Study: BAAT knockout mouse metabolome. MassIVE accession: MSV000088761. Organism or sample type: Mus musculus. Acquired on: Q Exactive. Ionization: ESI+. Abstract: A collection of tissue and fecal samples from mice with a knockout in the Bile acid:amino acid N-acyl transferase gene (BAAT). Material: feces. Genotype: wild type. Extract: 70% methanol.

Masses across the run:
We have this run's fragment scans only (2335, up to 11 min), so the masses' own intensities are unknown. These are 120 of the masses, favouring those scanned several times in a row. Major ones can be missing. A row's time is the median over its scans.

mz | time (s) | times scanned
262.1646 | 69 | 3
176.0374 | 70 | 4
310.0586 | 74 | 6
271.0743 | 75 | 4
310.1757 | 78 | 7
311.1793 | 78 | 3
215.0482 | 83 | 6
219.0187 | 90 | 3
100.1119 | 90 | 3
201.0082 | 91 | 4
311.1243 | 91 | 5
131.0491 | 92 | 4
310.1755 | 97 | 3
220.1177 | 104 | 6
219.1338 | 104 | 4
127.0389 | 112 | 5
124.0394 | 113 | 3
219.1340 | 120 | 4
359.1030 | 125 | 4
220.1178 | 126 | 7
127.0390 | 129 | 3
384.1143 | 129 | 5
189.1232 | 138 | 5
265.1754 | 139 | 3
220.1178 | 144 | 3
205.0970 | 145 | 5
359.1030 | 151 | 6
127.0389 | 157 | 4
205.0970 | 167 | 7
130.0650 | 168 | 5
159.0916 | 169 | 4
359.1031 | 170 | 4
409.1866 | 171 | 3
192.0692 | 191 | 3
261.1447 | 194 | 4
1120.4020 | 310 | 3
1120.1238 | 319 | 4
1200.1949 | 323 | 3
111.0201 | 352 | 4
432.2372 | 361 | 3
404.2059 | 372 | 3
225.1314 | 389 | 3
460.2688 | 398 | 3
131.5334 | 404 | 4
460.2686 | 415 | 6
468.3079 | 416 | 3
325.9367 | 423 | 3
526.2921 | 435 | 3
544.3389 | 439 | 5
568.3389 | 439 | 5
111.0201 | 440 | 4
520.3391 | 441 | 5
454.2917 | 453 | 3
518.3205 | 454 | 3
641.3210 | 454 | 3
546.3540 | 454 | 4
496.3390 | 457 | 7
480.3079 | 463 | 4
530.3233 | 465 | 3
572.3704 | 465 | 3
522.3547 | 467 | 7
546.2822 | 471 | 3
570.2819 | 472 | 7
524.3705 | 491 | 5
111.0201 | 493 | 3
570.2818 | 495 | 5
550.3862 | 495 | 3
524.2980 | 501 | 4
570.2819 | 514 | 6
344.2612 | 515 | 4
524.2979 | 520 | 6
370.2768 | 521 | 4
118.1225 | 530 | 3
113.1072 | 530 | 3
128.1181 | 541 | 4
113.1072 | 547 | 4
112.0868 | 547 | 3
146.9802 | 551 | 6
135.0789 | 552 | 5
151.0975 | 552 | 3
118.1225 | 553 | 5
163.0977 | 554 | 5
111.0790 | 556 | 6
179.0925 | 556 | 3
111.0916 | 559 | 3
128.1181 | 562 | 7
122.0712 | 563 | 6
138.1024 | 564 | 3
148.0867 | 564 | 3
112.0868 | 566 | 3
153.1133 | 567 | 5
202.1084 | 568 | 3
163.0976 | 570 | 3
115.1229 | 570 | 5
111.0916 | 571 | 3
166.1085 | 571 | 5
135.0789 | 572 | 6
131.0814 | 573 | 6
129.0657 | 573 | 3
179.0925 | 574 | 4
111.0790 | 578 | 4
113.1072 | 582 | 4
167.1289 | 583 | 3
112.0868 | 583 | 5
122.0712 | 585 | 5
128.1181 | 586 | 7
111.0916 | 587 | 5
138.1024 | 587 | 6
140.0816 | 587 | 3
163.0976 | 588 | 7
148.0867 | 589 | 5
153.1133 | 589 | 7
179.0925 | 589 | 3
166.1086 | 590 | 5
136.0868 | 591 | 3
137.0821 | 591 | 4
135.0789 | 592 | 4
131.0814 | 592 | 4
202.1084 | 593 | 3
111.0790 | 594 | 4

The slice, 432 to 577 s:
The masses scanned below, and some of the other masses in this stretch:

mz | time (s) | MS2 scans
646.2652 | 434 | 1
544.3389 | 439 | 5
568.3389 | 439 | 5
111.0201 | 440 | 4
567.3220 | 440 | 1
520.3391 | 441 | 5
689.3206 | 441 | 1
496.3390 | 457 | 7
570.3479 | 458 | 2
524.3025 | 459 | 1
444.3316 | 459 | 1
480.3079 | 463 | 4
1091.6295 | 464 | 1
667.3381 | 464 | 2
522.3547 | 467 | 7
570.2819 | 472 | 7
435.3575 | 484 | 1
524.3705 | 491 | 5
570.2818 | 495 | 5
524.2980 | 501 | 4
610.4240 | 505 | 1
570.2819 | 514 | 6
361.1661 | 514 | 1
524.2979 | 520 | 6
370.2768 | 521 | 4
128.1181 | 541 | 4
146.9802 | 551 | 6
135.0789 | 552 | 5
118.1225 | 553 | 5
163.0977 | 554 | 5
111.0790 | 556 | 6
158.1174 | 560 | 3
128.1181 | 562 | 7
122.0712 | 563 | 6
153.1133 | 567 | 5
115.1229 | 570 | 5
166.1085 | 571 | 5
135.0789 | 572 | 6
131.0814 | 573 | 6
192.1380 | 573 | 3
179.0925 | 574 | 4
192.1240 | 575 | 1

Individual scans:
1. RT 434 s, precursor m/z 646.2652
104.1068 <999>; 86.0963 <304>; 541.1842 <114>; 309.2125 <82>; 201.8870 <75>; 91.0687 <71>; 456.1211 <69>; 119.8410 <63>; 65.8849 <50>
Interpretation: By mass alone: 104.1068 C5H14NO+, 86.0963 C5H12N+.

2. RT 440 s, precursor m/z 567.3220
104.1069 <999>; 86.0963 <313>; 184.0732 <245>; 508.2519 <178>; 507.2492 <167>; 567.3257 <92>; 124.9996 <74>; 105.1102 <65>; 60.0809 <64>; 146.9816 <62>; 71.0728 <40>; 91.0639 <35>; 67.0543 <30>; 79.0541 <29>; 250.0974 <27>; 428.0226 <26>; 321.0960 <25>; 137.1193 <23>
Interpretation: By mass alone: 104.1069 C5H14NO+, 86.0963 C5H12N+, 60.0809 C3H10N+.

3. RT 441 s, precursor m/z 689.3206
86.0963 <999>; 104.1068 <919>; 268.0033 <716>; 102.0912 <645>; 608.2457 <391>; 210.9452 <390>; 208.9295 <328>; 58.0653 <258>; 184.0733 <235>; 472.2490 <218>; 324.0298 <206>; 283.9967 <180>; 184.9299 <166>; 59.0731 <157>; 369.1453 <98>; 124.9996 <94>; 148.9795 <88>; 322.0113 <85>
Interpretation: By mass alone: 104.1068 C5H14NO+, 102.0912 C5H12NO+, 86.0963 C5H12N+, 58.0653 C3H8N+.

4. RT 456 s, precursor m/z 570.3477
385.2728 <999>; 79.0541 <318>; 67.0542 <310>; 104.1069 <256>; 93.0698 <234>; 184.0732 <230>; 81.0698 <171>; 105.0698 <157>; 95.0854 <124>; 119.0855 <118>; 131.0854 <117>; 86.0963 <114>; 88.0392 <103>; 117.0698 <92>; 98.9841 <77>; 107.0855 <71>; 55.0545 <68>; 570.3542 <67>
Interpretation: Best ion formula, uncertain: C30H52NO7S+. The call may need more than this one scan. Estimated probability 0.64.
Fragment ions: 55.0545 C4H7+ | 67.0542 C5H7+ | 79.0541 C6H7+ | 81.0698 C6H9+ | 86.0963 C5H12N+ | 88.0392 C3H6NO2+ | 93.0698 C7H9+ | 95.0854 C7H11+ | 104.1069 C5H14NO+ | 105.0698 C8H9+ | 107.0855 C8H11+ | 117.0698 C9H9+ | 119.0855 C9H11+ | 131.0854 C10H11+ | 385.2728 C25H37O3+

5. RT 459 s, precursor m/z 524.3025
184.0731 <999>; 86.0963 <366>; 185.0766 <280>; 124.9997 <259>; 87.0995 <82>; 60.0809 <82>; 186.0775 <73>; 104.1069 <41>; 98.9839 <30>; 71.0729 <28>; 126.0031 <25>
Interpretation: By mass alone: 86.0963 C5H12N+, 60.0809 C3H10N+.

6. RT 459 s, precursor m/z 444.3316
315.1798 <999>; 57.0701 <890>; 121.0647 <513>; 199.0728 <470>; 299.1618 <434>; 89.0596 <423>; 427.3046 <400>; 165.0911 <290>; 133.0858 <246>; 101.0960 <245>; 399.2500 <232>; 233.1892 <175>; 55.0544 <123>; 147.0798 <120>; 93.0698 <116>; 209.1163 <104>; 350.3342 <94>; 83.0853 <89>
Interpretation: [M+NH4]+ of C24H42O6; a weak lead is CC(C)(C)CC(C)(C)c1ccc(OCCOCCOCCOCCOCCO)cc1 or something close to it. Estimated probability 0.52. Class: Benzene and substituted derivatives.
Fragment ions: 55.0544 C4H7+ | 57.0701 C4H9+ | 83.0853 C6H11+ | 93.0698 C7H9+ | 101.0960 C6H13O+ | 121.0647 C8H9O+ | 147.0798 C10H11O+ | 165.0911 C10H13O2+ | 209.1163 C12H17O3+ | 233.1892 C16H25O+ | 315.1798 C16H27O6+ | 427.3046 C24H43O6+ (loss of NH3)
Possible structures for C24H42O6 [M+NH4]+ (probability): CC(C)(C)CC(C)(C)c1ccc(OCCOCCOCCOCCOCCO)cc1 (35%) | not listed (65%)

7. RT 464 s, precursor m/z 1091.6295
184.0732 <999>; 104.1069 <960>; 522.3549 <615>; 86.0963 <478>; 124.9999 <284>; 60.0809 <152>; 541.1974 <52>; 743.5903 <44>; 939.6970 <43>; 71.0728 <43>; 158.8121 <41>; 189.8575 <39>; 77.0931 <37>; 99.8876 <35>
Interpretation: By mass alone: 104.1069 C5H14NO+, 86.0963 C5H12N+, 60.0809 C3H10N+.

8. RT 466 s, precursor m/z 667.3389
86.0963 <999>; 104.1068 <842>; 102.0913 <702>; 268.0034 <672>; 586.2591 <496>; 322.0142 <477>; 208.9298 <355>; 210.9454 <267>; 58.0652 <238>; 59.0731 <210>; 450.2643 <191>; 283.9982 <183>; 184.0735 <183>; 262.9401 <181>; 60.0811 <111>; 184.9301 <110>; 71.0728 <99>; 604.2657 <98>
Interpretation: By mass alone: 104.1068 C5H14NO+, 102.0913 C5H12NO+, 86.0963 C5H12N+, 60.0811 C3H10N+, 58.0652 C3H8N+.

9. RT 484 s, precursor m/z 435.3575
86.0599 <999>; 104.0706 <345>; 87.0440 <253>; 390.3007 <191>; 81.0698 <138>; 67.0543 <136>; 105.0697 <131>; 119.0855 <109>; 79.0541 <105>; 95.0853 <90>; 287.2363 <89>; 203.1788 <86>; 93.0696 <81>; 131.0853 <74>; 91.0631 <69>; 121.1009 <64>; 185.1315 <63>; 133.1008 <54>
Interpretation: A weak lead: FA 22:4 amide of gamma-aminobutyric acid, C26H43NO3, [M+NH4]+. Estimated probability 0.63.
Fragment ions: 67.0543 C5H7+ | 79.0541 C6H7+ | 81.0698 C6H9+ | 86.0599 C4H8NO+ | 87.0440 C4H7O2+ | 93.0696 C7H9+ | 95.0853 C7H11+ | 104.0706 C4H10NO2+ | 105.0697 C8H9+ | 119.0855 C9H11+ | 121.1009 C9H13+ | 131.0853 C10H11+ | 133.1008 C10H13+ | 185.1315 C14H17+ | 203.1788 C15H23+ | 287.2363 C20H31O+ | 390.3007 C24H40NO3+ (loss of C2H7N)

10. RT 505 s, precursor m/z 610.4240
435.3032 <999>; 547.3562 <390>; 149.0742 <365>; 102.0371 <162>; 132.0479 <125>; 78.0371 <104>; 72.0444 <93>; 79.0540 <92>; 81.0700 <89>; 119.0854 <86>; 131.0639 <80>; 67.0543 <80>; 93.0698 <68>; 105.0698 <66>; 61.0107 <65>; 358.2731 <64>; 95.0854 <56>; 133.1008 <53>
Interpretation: Best ion formula, uncertain: C33H60N3O5S+. Estimated probability 0.86.
Fragment ions: 61.0107 C2H5S+ | 67.0543 C5H7+ | 72.0444 C3H6NO+ | 78.0371 C2H8NS+ | 79.0540 C6H7+ | 81.0700 C6H9+ | 93.0698 C7H9+ | 95.0854 C7H11+ | 102.0371 C4H8NS+ | 105.0698 C8H9+ | 119.0854 C9H11+ | 131.0639 C5H11N2S+ | 132.0479 C5H10NOS+ | 133.1008 C10H13+ | 149.0742 C5H13N2OS+ | 358.2731 C23H36NO2+ | 435.3032 C25H43N2O2S+ | 547.3562 C31H51N2O4S+

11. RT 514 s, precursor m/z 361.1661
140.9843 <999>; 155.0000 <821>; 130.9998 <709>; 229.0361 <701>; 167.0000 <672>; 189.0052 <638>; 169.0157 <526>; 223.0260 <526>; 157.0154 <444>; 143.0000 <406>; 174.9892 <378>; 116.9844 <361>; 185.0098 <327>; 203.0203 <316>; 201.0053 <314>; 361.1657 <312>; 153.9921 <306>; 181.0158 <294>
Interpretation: Probably not a sample metabolite as such: nickel adduct ion, NiC17H34NOCl+. Estimated probability 0.69.

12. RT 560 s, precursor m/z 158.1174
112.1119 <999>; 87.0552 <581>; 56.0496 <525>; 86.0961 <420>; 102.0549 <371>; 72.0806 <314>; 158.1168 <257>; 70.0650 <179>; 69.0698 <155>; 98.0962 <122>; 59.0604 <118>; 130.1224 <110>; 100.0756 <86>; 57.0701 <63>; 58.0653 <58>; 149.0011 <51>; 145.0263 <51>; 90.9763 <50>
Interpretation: C8H16NO2+; most likely C8H15NO2 as [M+H]+. No structure assigned. Estimated probability 0.85.
Fragment ions: 56.0496 C3H6N+ | 57.0701 C4H9+ | 58.0653 C3H8N+ | 69.0698 C5H9+ (loss of C3H7NO2) | 70.0650 C4H8N+ (loss of C4H8O2) | 72.0806 C4H10N+ (loss of C4H6O2) | 86.0961 C5H12N+ (loss of C3H4O2) | 98.0962 C6H12N+ (loss of C2H4O2) | 100.0756 C5H10NO+ (loss of C3H6O) | 102.0549 C4H8NO2+ (loss of C4H8) | 112.1119 C7H14N+ (loss of CH2O2) | 130.1224 C7H16NO+ (loss of CO) | 158.1168 precursor
Possible structures for C8H15NO2 [M+H]+ (probability): 2-(ethenylamino)-4-methylpentanoic acid, C=CNC(CC(C)C)C(=O)O (13%) | 2-methyl-4-(2-methylpropyl)-1,3-oxazolidin-5-one, CC(C)CC1NC(C)OC1=O (4%) | not listed (83%)

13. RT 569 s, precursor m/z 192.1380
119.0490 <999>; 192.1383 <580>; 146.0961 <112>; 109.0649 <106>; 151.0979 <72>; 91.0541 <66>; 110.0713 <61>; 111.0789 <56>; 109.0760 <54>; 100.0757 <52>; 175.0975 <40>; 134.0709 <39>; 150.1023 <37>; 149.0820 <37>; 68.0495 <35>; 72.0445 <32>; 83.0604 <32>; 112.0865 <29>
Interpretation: Likely DEET, CCN(CC)C(=O)c1cccc(C)c1 (C12H17NO, [M+H]+). Estimated probability 0.71. Class: Benzene and substituted derivatives.
Fragment ions: 91.0541 C7H7+ from *c1cccc(C)c1 | 100.0757 C5H10NO+ from *C(=O)N(CC)CC | 109.0649 C7H9O+ (loss of C5H9N) | 119.0490 C8H7O+ from *C(=O)c1cccc(C)c1 | 146.0961 C10H12N+ (loss of C2H6O) | 192.1383 precursor
Possible structures for C12H17NO [M+H]+ (probability): DEET, CCN(CC)C(=O)c1cccc(C)c1 (71%) | N,N-diethyl-4-methylbenzamide, CCN(CC)C(=O)c1ccc(C)cc1 (12%) | not listed (17%)

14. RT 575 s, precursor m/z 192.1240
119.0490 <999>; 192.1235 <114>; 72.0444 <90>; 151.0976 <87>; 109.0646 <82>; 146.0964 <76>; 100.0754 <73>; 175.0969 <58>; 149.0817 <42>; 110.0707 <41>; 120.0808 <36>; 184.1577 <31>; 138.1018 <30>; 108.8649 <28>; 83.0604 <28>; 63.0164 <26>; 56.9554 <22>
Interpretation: Best ion formula, uncertain: C9H14N5+. Another ion of the same compound would help confirm this.

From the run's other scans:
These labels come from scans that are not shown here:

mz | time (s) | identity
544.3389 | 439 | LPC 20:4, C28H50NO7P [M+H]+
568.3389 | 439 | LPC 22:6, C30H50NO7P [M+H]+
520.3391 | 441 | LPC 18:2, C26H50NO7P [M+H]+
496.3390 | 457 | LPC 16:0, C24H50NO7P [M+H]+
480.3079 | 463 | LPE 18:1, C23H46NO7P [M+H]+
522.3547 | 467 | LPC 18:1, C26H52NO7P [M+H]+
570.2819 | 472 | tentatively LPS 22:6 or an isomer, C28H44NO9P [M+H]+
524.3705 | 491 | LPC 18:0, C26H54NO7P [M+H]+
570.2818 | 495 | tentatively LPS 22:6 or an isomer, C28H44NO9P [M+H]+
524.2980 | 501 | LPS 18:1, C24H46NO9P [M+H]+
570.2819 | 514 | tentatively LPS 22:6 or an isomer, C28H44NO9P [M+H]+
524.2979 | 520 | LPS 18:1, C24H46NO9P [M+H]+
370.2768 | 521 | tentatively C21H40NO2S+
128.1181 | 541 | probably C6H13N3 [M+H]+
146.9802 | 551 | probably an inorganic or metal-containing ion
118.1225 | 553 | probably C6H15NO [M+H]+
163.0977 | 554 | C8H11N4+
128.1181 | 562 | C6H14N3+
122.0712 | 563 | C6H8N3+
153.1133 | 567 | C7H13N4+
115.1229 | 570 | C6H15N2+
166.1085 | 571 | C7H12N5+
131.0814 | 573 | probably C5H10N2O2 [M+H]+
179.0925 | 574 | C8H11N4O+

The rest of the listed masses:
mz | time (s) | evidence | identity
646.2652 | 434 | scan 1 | unlabelled
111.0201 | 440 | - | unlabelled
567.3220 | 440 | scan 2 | unlabelled
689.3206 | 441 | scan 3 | unlabelled
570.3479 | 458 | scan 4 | tentatively C30H52NO7S+
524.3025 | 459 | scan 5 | unlabelled
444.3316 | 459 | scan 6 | tentatively CC(C)(C)CC(C)(C)c1ccc(OCCOCCOCCOCCOCCO)cc1 or an isomer, C24H42O6 [M+NH4]+, usually a lab contaminant
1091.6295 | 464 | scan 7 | unlabelled
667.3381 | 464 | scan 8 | unlabelled
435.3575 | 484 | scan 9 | tentatively FA 22:4 amide of gamma-aminobutyric acid, C26H43NO3 [M+NH4]+
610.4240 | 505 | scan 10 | tentatively C33H60N3O5S+
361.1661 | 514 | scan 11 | probably a nickel adduct ion
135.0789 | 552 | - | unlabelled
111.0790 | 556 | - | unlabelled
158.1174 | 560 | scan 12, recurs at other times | probably C8H15NO2 [M+H]+ (perhaps background, or a peak's tail)
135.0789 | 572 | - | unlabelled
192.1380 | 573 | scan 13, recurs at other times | likely DEET, C12H17NO [M+H]+ (perhaps background, or a peak's tail)
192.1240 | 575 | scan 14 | tentatively C9H14N5+